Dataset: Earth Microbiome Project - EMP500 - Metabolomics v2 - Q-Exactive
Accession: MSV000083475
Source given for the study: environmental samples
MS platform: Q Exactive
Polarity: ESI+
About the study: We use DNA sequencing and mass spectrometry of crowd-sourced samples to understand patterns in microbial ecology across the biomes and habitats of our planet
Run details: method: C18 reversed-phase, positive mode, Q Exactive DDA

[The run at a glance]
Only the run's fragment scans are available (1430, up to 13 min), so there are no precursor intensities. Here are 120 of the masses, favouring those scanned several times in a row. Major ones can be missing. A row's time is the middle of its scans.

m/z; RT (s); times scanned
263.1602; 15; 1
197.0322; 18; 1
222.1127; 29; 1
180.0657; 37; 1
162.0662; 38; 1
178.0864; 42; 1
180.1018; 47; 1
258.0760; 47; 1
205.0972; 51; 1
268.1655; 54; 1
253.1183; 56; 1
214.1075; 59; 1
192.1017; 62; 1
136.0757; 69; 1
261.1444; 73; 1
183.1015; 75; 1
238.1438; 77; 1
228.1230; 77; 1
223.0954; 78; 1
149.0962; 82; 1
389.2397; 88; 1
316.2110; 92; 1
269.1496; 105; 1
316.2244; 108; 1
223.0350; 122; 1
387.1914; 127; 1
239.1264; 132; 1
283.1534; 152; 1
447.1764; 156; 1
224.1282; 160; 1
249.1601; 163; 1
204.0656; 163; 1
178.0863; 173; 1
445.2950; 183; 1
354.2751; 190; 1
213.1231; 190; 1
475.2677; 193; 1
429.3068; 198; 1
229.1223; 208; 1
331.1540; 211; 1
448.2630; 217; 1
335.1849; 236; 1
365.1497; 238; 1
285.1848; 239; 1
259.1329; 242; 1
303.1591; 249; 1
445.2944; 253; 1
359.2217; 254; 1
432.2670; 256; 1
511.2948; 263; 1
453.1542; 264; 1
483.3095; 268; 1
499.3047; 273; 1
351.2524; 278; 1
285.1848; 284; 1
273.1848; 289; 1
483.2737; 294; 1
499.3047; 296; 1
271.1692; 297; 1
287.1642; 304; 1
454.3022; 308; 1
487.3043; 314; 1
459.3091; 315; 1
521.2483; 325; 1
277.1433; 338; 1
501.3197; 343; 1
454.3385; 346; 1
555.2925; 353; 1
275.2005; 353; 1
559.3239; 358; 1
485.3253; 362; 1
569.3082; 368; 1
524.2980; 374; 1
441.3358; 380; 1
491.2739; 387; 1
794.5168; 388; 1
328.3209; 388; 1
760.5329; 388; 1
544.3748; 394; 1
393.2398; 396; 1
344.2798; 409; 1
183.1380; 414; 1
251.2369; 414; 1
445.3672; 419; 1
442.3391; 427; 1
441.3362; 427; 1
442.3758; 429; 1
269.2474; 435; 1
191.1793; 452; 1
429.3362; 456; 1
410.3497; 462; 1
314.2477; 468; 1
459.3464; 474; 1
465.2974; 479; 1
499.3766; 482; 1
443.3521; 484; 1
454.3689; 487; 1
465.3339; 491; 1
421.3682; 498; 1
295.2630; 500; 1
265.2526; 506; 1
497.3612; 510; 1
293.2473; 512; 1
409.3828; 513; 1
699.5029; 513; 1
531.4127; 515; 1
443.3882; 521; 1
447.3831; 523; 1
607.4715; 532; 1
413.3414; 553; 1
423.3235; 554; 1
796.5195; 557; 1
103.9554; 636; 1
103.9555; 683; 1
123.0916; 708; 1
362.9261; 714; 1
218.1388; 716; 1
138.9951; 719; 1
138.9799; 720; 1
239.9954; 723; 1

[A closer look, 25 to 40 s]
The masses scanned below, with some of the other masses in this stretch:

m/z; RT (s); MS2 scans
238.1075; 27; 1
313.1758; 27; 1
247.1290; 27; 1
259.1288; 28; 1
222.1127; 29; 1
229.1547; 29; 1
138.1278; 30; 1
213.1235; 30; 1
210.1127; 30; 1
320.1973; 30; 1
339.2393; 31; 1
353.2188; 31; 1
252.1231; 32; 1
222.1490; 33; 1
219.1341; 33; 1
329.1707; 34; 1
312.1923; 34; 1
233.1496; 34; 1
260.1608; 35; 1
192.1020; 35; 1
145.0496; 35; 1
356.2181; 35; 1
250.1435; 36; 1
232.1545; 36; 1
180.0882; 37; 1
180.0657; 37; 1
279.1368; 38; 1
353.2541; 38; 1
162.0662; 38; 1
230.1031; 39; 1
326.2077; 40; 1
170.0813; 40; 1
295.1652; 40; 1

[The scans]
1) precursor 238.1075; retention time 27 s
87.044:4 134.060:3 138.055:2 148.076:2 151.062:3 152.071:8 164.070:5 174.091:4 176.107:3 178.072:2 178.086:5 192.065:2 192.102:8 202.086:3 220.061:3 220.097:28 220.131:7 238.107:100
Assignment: Composition C12H16NO4+; not identified further.
Peak formulas, by exact mass:
- m/z 238.107 C12H16NO4+ (precursor)
- m/z 220.097 C12H14NO3+ (H2O lost)
- m/z 202.086 C12H12NO2+ (2 H2O lost)
- m/z 192.102 C11H14NO2+ (CH2O2 lost)
- m/z 192.065 C10H10NO3+ (C2H6O lost)
- m/z 178.086 C10H12NO2+ (C2H4O2 lost)
- m/z 176.107 C11H14NO+ (CH2O3 lost)
- m/z 174.091 C11H12NO+ (CH2O2 + H2O lost)
- m/z 164.070 C9H10NO2+ (C3H6O2 lost)
- m/z 152.071 C8H10NO2+ (C4H6O2 lost)
- m/z 148.076 C9H10NO+ (C3H6O3 lost)
- m/z 138.055 C7H8NO2+
- m/z 134.060 C8H8NO+
- m/z 87.044 C4H7O2+

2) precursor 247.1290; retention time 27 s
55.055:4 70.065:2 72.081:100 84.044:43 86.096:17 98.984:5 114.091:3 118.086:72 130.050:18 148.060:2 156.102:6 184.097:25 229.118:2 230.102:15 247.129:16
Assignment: [M+H]+ of C10H18N2O5, probably gamma-glutamylvaline, CC(C)C(NC(=O)CCC(N)C(=O)O)C(=O)O.
Ranked candidates for C10H18N2O5 [M+H]+:
- 70% gamma-glutamylvaline, CC(C)C(NC(=O)CCC(N)C(=O)O)C(=O)O
- 4% 2-amino-5-[[(1S)-1-carboxybutyl]amino]-5-oxopentanoic acid, CCCC(NC(=O)CCC(N)C(=O)O)C(=O)O
- 26% other
Peak formulas, by exact mass:
- m/z 247.129 C10H19N2O5+ (precursor)
- m/z 230.102 C10H16NO5+ (NH3 lost)
- m/z 184.097 C9H14NO3+ (CH5NO2 lost)
- m/z 156.102 C8H14NO2+ (C2H5NO3 lost)
- m/z 130.050 C5H8NO3+ (piece *C(=O)CCC(N)C(=O)O)
- m/z 118.086 C5H12NO2+ (piece *NC(C(=O)O)C(C)C)
- m/z 86.096 C5H12N+
- m/z 84.044 C4H6NO+
- m/z 72.081 C4H10N+ valine immonium

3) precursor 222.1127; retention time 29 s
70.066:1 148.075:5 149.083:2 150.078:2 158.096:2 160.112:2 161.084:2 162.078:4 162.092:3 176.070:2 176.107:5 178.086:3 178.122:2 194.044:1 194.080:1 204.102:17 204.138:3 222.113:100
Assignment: Likely formula C12H15NO3 ([M+H]+, ion C12H16NO3+).
Peak formulas, by exact mass:
- m/z 222.113 C12H16NO3+ (precursor)
- m/z 204.102 C12H14NO2+ (H2O lost)
- m/z 194.080 C10H12NO3+ (C2H4 lost)
- m/z 178.122 C11H16NO+ (CO2 lost)
- m/z 178.086 C10H12NO2+ (C2H4O lost)
- m/z 176.107 C11H14NO+ (CH2O2 lost)
- m/z 176.070 C10H10NO2+ (C2H6O lost)
- m/z 162.092 C10H12NO+ (C2H4O2 lost)
- m/z 161.084 C10H11NO+•
- m/z 160.112 C11H14N+ (CH2O3 lost)
- m/z 158.096 C11H12N+ (CH2O2 + H2O lost)
- m/z 149.083 C9H11NO+•
- m/z 148.075 C9H10NO+ (C3H6O2 lost)
- m/z 70.066 C4H8N+

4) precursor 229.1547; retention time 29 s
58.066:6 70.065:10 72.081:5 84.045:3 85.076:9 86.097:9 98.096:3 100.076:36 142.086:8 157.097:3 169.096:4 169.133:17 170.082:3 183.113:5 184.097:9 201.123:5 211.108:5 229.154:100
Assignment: Best ion formula, uncertain: C11H21N2O3+.
Peak formulas, by exact mass:
- m/z 229.154 C11H21N2O3+ (precursor)
- m/z 201.123 C9H17N2O3+ (C2H4 lost)
- m/z 184.097 C9H14NO3+ (C2H7N lost)
- m/z 183.113 C9H15N2O2+ (C2H6O lost)
- m/z 170.082 C8H12NO3+ (C3H9N lost)
- m/z 169.133 C9H17N2O+ (C2H4O2 lost)
- m/z 169.096 C8H13N2O2+ (C3H8O lost)
- m/z 157.097 C7H13N2O2+ (C4H8O lost)
- m/z 142.086 C7H12NO2+ (C4H9NO lost)
- m/z 100.076 C5H10NO+
- m/z 98.096 C6H12N+
- m/z 86.097 C5H12N+
- m/z 85.076 C4H9N2+
- m/z 84.045 C4H6NO+
- m/z 72.081 C4H10N+
- m/z 70.065 C4H8N+
- m/z 58.066 C3H8N+

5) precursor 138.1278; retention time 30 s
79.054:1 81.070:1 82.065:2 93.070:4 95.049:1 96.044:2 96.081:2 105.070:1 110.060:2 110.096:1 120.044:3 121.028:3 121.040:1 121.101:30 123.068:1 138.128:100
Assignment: Composition C9H16N+; not identified further.
Peak formulas, by exact mass:
- m/z 138.128 C9H16N+ (precursor)
- m/z 96.081 C6H10N+ (C3H6 lost)
- m/z 93.070 C7H9+ (C2H7N lost)
- m/z 82.065 C5H8N+ (C4H8 lost)

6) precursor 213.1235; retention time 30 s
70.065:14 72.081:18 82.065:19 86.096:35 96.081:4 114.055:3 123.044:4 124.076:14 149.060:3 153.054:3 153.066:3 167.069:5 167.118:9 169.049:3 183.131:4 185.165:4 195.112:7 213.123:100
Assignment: Composition C10H17N2O3+; not identified further.
Peak formulas, by exact mass:
- m/z 213.123 C10H17N2O3+ (precursor)
- m/z 195.112 C10H15N2O2+ (H2O lost)
- m/z 167.118 C9H15N2O+ (CH2O2 lost)
- m/z 167.069 C9H11O3+ (CH6N2 lost)
- m/z 153.066 C7H9N2O2+ (C3H8O lost)
- m/z 153.054 C8H9O3+ (C2H8N2 lost)
- m/z 149.060 C9H9O2+
- m/z 124.076 C7H10NO+ (C3H7NO2 lost)
- m/z 123.044 C7H7O2+ (C3H10N2O lost)
- m/z 114.055 C5H8NO2+ (C5H9NO lost)
- m/z 96.081 C6H10N+
- m/z 86.096 C5H12N+
- m/z 82.065 C5H8N+
- m/z 72.081 C4H10N+
- m/z 70.065 C4H8N+

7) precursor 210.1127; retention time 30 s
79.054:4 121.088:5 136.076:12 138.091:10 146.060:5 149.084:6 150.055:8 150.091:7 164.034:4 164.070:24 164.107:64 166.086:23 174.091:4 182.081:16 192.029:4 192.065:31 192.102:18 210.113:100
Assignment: Likely formula C11H15NO3 ([M+H]+, ion C11H16NO3+).
Peak formulas, by exact mass:
- m/z 210.113 C11H16NO3+ (precursor)
- m/z 192.102 C11H14NO2+ (H2O lost)
- m/z 182.081 C9H12NO3+ (C2H4 lost)
- m/z 174.091 C11H12NO+ (2 H2O lost)
- m/z 166.086 C9H12NO2+ (C2H4O lost)
- m/z 164.107 C10H14NO+ (CH2O2 lost)
- m/z 164.070 C9H10NO2+ (C2H6O lost)
- m/z 150.091 C9H12NO+ (C2H4O2 lost)
- m/z 150.055 C8H8NO2+ (C3H8O lost)
- m/z 146.060 C9H8NO+
- m/z 138.091 C8H12NO+ (C3H4O2 lost)
- m/z 136.076 C8H10NO+ (C3H6O2 lost)
- m/z 79.054 C6H7+

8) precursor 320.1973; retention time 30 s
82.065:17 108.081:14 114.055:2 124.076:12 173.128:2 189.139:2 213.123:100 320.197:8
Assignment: Candidate ion formulas, none certain: C17H26N3O3+ 0.45. Small ions: 124.076 C7H10NO+, 108.081 C7H10N+, 82.065 C5H8N+.

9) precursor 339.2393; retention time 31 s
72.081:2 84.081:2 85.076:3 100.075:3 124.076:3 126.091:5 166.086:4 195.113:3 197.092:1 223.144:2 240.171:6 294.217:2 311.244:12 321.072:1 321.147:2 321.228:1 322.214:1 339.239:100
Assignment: Likely formula C17H30N4O3 ([M+H]+, ion C17H31N4O3+).
Ranked candidates for C17H30N4O3 [M+H]+:
- 14% CN1C(CCC(=O)N2CCCC2)CNC(=O)C2C1CCN2CCO (in silico)
- 86% other
Peak formulas, by exact mass:
- m/z 339.239 C17H31N4O3+ (precursor)
- m/z 321.228 C17H29N4O2+ (H2O lost)
- m/z 311.244 C16H31N4O2+ (CO lost)
- m/z 294.217 C16H28N3O2+ (CH3NO lost)
- m/z 240.171 C12H22N3O2+ (C5H9NO lost)
- m/z 223.144 C12H19N2O2+
- m/z 197.092 C9H13N2O3+
- m/z 195.113 C10H15N2O2+
- m/z 166.086 C9H12NO2+
- m/z 126.091 C7H12NO+
- m/z 124.076 C7H10NO+
- m/z 100.075 C5H10NO+
- m/z 85.076 C4H9N2+
- m/z 84.081 C5H10N+
- m/z 72.081 C4H10N+

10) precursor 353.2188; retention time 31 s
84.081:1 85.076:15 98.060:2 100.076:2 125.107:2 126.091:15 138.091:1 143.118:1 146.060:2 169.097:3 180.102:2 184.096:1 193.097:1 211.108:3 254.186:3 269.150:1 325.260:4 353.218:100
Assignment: Candidate ion formulas, none certain: C17H29N4O4+ 0.72. Top candidate: [M+H]+ of C17H28N4O4. If C17H29N4O4+: assigned ions: 269.150 C13H21N2O4+, 254.186 C13H24N3O2+, 211.108 C10H15N2O3+, 193.097 C10H13N2O2+, 184.096 C9H14NO3+, 180.102 C10H14NO2+, 169.097 C8H13N2O2+, 146.060 C9H8NO+, 143.118 C7H15N2O+, 138.091 C8H12NO+, 126.091 C7H12NO+, 125.107 C7H13N2+, 100.076 C5H10NO+, 98.060 C5H8NO+, 85.076 C4H9N2+, 84.081 C5H10N+.

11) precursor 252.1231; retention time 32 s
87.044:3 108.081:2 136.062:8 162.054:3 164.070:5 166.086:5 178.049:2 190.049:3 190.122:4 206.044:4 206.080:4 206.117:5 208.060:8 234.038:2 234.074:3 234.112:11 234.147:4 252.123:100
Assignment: Composition C13H18NO4+; not identified further.
Peak formulas, by exact mass:
- m/z 252.123 C13H18NO4+ (precursor)
- m/z 234.112 C13H16NO3+ (H2O lost)
- m/z 208.060 C10H10NO4+ (C3H8 lost)
- m/z 206.117 C12H16NO2+ (CH2O2 lost)
- m/z 206.080 C11H12NO3+ (C2H6O lost)
- m/z 190.122 C12H16NO+ (CH2O3 lost)
- m/z 190.049 C10H8NO3+
- m/z 178.049 C9H8NO3+ (C4H10O lost)
- m/z 166.086 C9H12NO2+ (C4H6O2 lost)
- m/z 164.070 C9H10NO2+ (C4H8O2 lost)
- m/z 162.054 C9H8NO2+ (C4H10O2 lost)
- m/z 108.081 C7H10N+
- m/z 87.044 C4H7O2+

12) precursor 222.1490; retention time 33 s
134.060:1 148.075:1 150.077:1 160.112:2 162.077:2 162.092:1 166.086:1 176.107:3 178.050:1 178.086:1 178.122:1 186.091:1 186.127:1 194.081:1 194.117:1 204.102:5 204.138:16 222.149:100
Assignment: Composition C13H20NO2+; not identified further.
Peak formulas, by exact mass:
- m/z 222.149 C13H20NO2+ (precursor)
- m/z 204.138 C13H18NO+ (H2O lost)
- m/z 194.117 C11H16NO2+ (C2H4 lost)
- m/z 186.127 C13H16N+ (2 H2O lost)
- m/z 178.122 C11H16NO+ (C2H4O lost)
- m/z 178.086 C10H12NO2+ (C3H8 lost)
- m/z 176.107 C11H14NO+ (C2H6O lost)
- m/z 166.086 C9H12NO2+ (C4H8 lost)
- m/z 162.092 C10H12NO+ (C3H8O lost)
- m/z 160.112 C11H14N+ (C2H6O2 lost)
- m/z 148.075 C9H10NO+ (C4H10O lost)
- m/z 134.060 C8H8NO+ (C5H12O lost)

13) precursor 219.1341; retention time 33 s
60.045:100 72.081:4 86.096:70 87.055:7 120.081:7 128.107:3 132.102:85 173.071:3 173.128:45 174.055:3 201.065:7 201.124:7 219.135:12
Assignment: Putatively Serylleucine (C9H18N2O4, [M+H]+): N(C(=O)C(N)CO)C(CC(C)C)C(=O)O Stereochemistry is not determined.
Peak formulas, by exact mass:
- m/z 219.135 C9H19N2O4+ (precursor)
- m/z 201.124 C9H17N2O3+ (H2O lost)
- m/z 132.102 C6H14NO2+ (C3H5NO2 lost)
- m/z 128.107 C7H14NO+ (C2H5NO3 lost)
- m/z 87.055 C3H7N2O+
- m/z 86.096 C5H12N+
- m/z 72.081 C4H10N+
- m/z 60.045 C2H6NO+

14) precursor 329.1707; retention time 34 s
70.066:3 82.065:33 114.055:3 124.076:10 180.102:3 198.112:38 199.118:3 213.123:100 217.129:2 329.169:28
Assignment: Best ion formula, uncertain: C15H25N2O6+. This scan alone may not settle the call.
Peak formulas, by exact mass:
- m/z 329.169 C15H25N2O6+ (precursor)
- m/z 213.123 C10H17N2O3+
- m/z 198.112 C10H16NO3+
- m/z 124.076 C7H10NO+
- m/z 82.065 C5H8N+

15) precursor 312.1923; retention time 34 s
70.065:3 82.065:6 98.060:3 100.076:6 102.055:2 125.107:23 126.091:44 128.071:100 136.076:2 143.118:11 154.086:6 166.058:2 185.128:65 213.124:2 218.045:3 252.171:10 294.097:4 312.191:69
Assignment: Candidate ion formulas, none certain: C15H26N3O4+ 0.46. Small ions: 154.086 C8H12NO2+, 143.118 C7H15N2O+, 128.071 C6H10NO2+, 126.091 C7H12NO+, 125.107 C7H13N2+, 100.076 C5H10NO+, 82.065 C5H8N+.

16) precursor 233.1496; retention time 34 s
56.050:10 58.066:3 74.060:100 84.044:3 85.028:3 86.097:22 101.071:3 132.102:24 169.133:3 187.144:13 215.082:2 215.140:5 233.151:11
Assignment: Likely formula C10H20N2O4 ([M+H]+, ion C10H21N2O4+).
Peak formulas, by exact mass:
- m/z 233.151 C10H21N2O4+ (precursor)
- m/z 215.140 C10H19N2O3+ (H2O lost)
- m/z 187.144 C9H19N2O2+ (CH2O2 lost)
- m/z 132.102 C6H14NO2+
- m/z 86.097 C5H12N+
- m/z 74.060 C3H8NO+
- m/z 56.050 C3H6N+

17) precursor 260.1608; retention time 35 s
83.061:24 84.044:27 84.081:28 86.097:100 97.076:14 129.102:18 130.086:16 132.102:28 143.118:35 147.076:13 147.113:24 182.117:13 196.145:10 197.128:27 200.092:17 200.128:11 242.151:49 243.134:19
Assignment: Likely formula C11H21N3O4 ([M+H]+, ion C11H22N3O4+).
Ranked candidates for C11H21N3O4 [M+H]+:
- 13% Gln-Ile, CCC(C)C(NC(=O)C(N)CCC(N)=O)C(=O)O
- 4% Gln-Leu, CC(C)CC(NC(=O)C(N)CCC(N)=O)C(=O)O
- 83% other
Peak formulas, by exact mass:
- m/z 243.134 C11H19N2O4+ (NH3 lost)
- m/z 200.128 C10H18NO3+ (CH4N2O lost)
- m/z 200.092 C9H14NO4+ (C2H8N2 lost)
- m/z 197.128 C10H17N2O2+ (CH5NO2 lost)
- m/z 196.145 C10H18N3O+ (CH2O2 + H2O lost)
- m/z 182.117 C10H16NO2+ (CH6N2O2 lost)
- m/z 147.076 C5H11N2O3+
- m/z 143.118 C7H15N2O+
- m/z 132.102 C6H14NO2+
- m/z 130.086 C6H12NO2+
- m/z 129.102 C6H13N2O+
- m/z 97.076 C5H9N2+
- m/z 86.097 C5H12N+
- m/z 84.081 C5H10N+
- m/z 84.044 C4H6NO+
- m/z 83.061 C4H7N2+

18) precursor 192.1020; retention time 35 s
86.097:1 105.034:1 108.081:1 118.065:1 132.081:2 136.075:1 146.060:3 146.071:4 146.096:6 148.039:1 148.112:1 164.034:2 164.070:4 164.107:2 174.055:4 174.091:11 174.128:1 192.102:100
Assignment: Elutes with scan 7, and the two masses fit one molecule, C11H15NO3, as [M+H]+ there and [M+H-H2O]+ here. So this ion is probably C11H14NO2+.
Peak formulas, by exact mass:
- m/z 192.102 C11H14NO2+ (precursor)
- m/z 174.091 C11H12NO+ (H2O lost)
- m/z 164.107 C10H14NO+ (CO lost)
- m/z 164.070 C9H10NO2+ (C2H4 lost)
- m/z 148.112 C10H14N+ (CO2 lost)
- m/z 148.039 C8H6NO2+ (C3H8 lost)
- m/z 146.096 C10H12N+ (CH2O2 lost)
- m/z 146.060 C9H8NO+ (C2H6O lost)
- m/z 136.075 C8H10NO+ (C3H4O lost)
- m/z 132.081 C9H10N+ (C2H4O2 lost)
- m/z 118.065 C8H8N+ (C3H6O2 lost)
- m/z 108.081 C7H10N+ (C4H4O2 lost)
- m/z 105.034 C7H5O+ (C4H9NO lost)

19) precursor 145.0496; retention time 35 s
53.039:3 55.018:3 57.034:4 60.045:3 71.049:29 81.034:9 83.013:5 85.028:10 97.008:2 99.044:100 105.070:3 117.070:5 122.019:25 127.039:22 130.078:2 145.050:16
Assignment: Composition C6H9O4+; not identified further.
Peak formulas, by exact mass:
- m/z 145.050 C6H9O4+ (precursor)
- m/z 127.039 C6H7O3+ (H2O lost)
- m/z 99.044 C5H7O2+ (CH2O2 lost)
- m/z 85.028 C4H5O2+ (C2H4O2 lost)
- m/z 83.013 C4H3O2+ (C2H6O2 lost)
- m/z 81.034 C5H5O+ (CH2O2 + H2O lost)
- m/z 71.049 C4H7O+ (C2H2O3 lost)

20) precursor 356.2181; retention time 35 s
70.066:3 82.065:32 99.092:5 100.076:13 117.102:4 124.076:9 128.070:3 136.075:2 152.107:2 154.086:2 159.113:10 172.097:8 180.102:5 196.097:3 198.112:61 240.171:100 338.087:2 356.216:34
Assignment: Best ion formula, uncertain: C17H30N3O5+.
Peak formulas, by exact mass:
- m/z 356.216 C17H30N3O5+ (precursor)
- m/z 240.171 C12H22N3O2+
- m/z 198.112 C10H16NO3+
- m/z 180.102 C10H14NO2+
- m/z 172.097 C8H14NO3+
- m/z 124.076 C7H10NO+
- m/z 117.102 C5H13N2O+
- m/z 100.076 C5H10NO+
- m/z 99.092 C5H11N2+
- m/z 82.065 C5H8N+

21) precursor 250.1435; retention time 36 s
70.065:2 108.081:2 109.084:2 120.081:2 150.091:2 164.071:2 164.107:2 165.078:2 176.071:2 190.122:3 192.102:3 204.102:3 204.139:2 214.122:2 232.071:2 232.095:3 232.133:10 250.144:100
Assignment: Composition C14H20NO3+; not identified further.
Peak formulas, by exact mass:
- m/z 250.144 C14H20NO3+ (precursor)
- m/z 232.133 C14H18NO2+ (H2O lost)
- m/z 214.122 C14H16NO+ (2 H2O lost)
- m/z 204.139 C13H18NO+ (CH2O2 lost)
- m/z 204.102 C12H14NO2+ (C2H6O lost)
- m/z 192.102 C11H14NO2+ (C3H6O lost)
- m/z 190.122 C12H16NO+ (C2H4O2 lost)
- m/z 176.071 C10H10NO2+ (C4H10O lost)
- m/z 165.078 C9H11NO2+•
- m/z 164.107 C10H14NO+ (C4H6O2 lost)
- m/z 164.071 C9H10NO2+ (C5H10O lost)
- m/z 150.091 C9H12NO+
- m/z 120.081 C8H10N+
- m/z 108.081 C7H10N+
- m/z 70.065 C4H8N+

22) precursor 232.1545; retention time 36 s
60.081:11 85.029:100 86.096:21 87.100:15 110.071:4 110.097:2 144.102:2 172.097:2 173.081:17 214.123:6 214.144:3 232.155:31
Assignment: CAR 4:0, C11H21NO4, [M+H]+; acylcarnitine by its class-specific fragments. The spectrum gives chain length, not branching or attachment site.
Peak formulas, by exact mass:
- m/z 232.155 C11H22NO4+ (precursor)
- m/z 173.081 C8H13O4+ (C3H9N lost)
- m/z 86.096 C5H12N+
- m/z 85.029 C4H5O2+
- m/z 60.081 C3H10N+

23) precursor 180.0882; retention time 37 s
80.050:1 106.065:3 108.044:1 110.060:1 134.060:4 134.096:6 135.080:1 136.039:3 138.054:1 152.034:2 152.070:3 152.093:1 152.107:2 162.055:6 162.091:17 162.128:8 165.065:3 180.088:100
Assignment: Composition C7H10N5O+; not identified further. This scan alone may not settle the call.

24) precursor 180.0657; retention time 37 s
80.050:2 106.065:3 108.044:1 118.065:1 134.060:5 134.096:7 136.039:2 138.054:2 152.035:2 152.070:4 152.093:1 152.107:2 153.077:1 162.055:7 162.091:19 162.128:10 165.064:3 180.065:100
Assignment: Likely formula C9H9NO3 ([M+H]+, ion C9H10NO3+).

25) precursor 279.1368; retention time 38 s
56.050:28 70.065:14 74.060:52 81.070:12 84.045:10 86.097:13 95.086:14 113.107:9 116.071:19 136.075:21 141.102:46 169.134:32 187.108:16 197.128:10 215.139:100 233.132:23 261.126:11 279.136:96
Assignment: Likely formula C11H22N2O4S ([M+H]+, ion C11H23N2O4S+). This scan alone may not settle the call.
Peak formulas, by exact mass:
- m/z 279.136 C11H23N2O4S+ (precursor)
- m/z 261.126 C11H21N2O3S+ (H2O lost)
- m/z 233.132 C10H21N2O2S+ (CH2O2 lost)
- m/z 215.139 C10H19N2O3+ (CH4OS lost)
- m/z 197.128 C10H17N2O2+
- m/z 187.108 C8H15N2O3+ (C3H8OS lost)
- m/z 169.134 C9H17N2O+
- m/z 141.102 C7H13N2O+
- m/z 136.075 C8H10NO+
- m/z 116.071 C5H10NO2+
- m/z 113.107 C6H13N2+
- m/z 95.086 C7H11+
- m/z 86.097 C5H12N+
- m/z 84.045 C4H6NO+
- m/z 81.070 C6H9+
- m/z 74.060 C3H8NO+
- m/z 70.065 C4H8N+
- m/z 56.050 C3H6N+

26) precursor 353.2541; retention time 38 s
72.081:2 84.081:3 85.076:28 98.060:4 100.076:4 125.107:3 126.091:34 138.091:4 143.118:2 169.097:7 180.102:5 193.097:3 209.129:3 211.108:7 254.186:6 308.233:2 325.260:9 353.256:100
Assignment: Best ion formula, uncertain: C18H33N4O3+.
Peak formulas, by exact mass:
- m/z 353.256 C18H33N4O3+ (precursor)
- m/z 325.260 C17H33N4O2+ (CO lost)
- m/z 308.233 C17H30N3O2+ (CH3NO lost)
- m/z 254.186 C13H24N3O2+ (C5H9NO lost)
- m/z 211.108 C10H15N2O3+
- m/z 209.129 C11H17N2O2+
- m/z 193.097 C10H13N2O2+
- m/z 180.102 C10H14NO2+
- m/z 169.097 C8H13N2O2+
- m/z 143.118 C7H15N2O+
- m/z 138.091 C8H12NO+
- m/z 126.091 C7H12NO+
- m/z 125.107 C7H13N2+
- m/z 100.076 C5H10NO+
- m/z 98.060 C5H8NO+
- m/z 85.076 C4H9N2+
- m/z 84.081 C5H10N+
- m/z 72.081 C4H10N+

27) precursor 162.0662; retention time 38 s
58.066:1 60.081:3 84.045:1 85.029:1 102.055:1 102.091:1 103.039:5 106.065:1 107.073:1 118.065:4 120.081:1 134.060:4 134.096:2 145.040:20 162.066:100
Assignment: Likely formula C8H7N3O ([M+H]+, ion C8H8N3O+).
Ranked candidates for C8H7N3O [M+H]+:
- 36% 2-Amino-3H-quinazolin-4-one, Nc1nc2ccccc2c(=O)[nH]1
- 64% other
Peak formulas, by exact mass:
- m/z 162.066 C8H8N3O+ (precursor)
- m/z 145.040 C8H5N2O+ (NH3 lost)
- m/z 106.065 C7H8N+ (CN2O lost)
- m/z 84.045 C4H6NO+ (C4H2N2 lost)

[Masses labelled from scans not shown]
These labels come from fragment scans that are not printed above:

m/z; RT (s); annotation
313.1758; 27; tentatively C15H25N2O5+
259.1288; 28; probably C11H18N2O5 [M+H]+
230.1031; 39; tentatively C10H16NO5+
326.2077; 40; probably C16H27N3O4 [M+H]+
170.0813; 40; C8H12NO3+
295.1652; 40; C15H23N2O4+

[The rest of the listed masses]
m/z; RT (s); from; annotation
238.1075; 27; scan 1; C12H16NO4+
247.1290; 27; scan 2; likely gamma-glutamylvaline, C10H18N2O5 [M+H]+
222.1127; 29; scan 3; probably C12H15NO3 [M+H]+
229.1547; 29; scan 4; tentatively C11H21N2O3+
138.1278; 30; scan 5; C9H16N+
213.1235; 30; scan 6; C10H17N2O3+
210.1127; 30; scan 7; probably C11H15NO3 [M+H]+
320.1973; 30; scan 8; unassigned
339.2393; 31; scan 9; probably C17H30N4O3 [M+H]+
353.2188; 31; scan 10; unassigned
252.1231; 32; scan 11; C13H18NO4+
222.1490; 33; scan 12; C13H20NO2+
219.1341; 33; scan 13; putatively Serylleucine or an isomer, C9H18N2O4 [M+H]+
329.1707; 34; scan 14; tentatively C15H25N2O6+
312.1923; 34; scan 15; unassigned
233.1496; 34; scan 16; probably C10H20N2O4 [M+H]+
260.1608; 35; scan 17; probably C11H21N3O4 [M+H]+
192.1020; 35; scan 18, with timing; probably [M+H-H2O]+ of the molecule that gives 210.1127 (C11H15NO3)
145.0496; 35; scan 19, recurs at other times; C6H9O4+ (perhaps background, or a peak's tail)
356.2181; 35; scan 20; tentatively C17H30N3O5+
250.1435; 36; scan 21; C14H20NO3+
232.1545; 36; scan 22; CAR 4:0, C11H21NO4 [M+H]+
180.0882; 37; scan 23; probably C7H10N5O+
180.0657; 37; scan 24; probably C9H9NO3 [M+H]+
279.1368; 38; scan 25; probably C11H22N2O4S [M+H]+
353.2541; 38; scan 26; tentatively C18H33N4O3+
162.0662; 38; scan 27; probably C8H7N3O [M+H]+

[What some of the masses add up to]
- At 30 s, 2 masses probably come from one molecule, C11H15NO3: 210.1127 [M+H]+ and 192.1020 [M+H-H2O]+.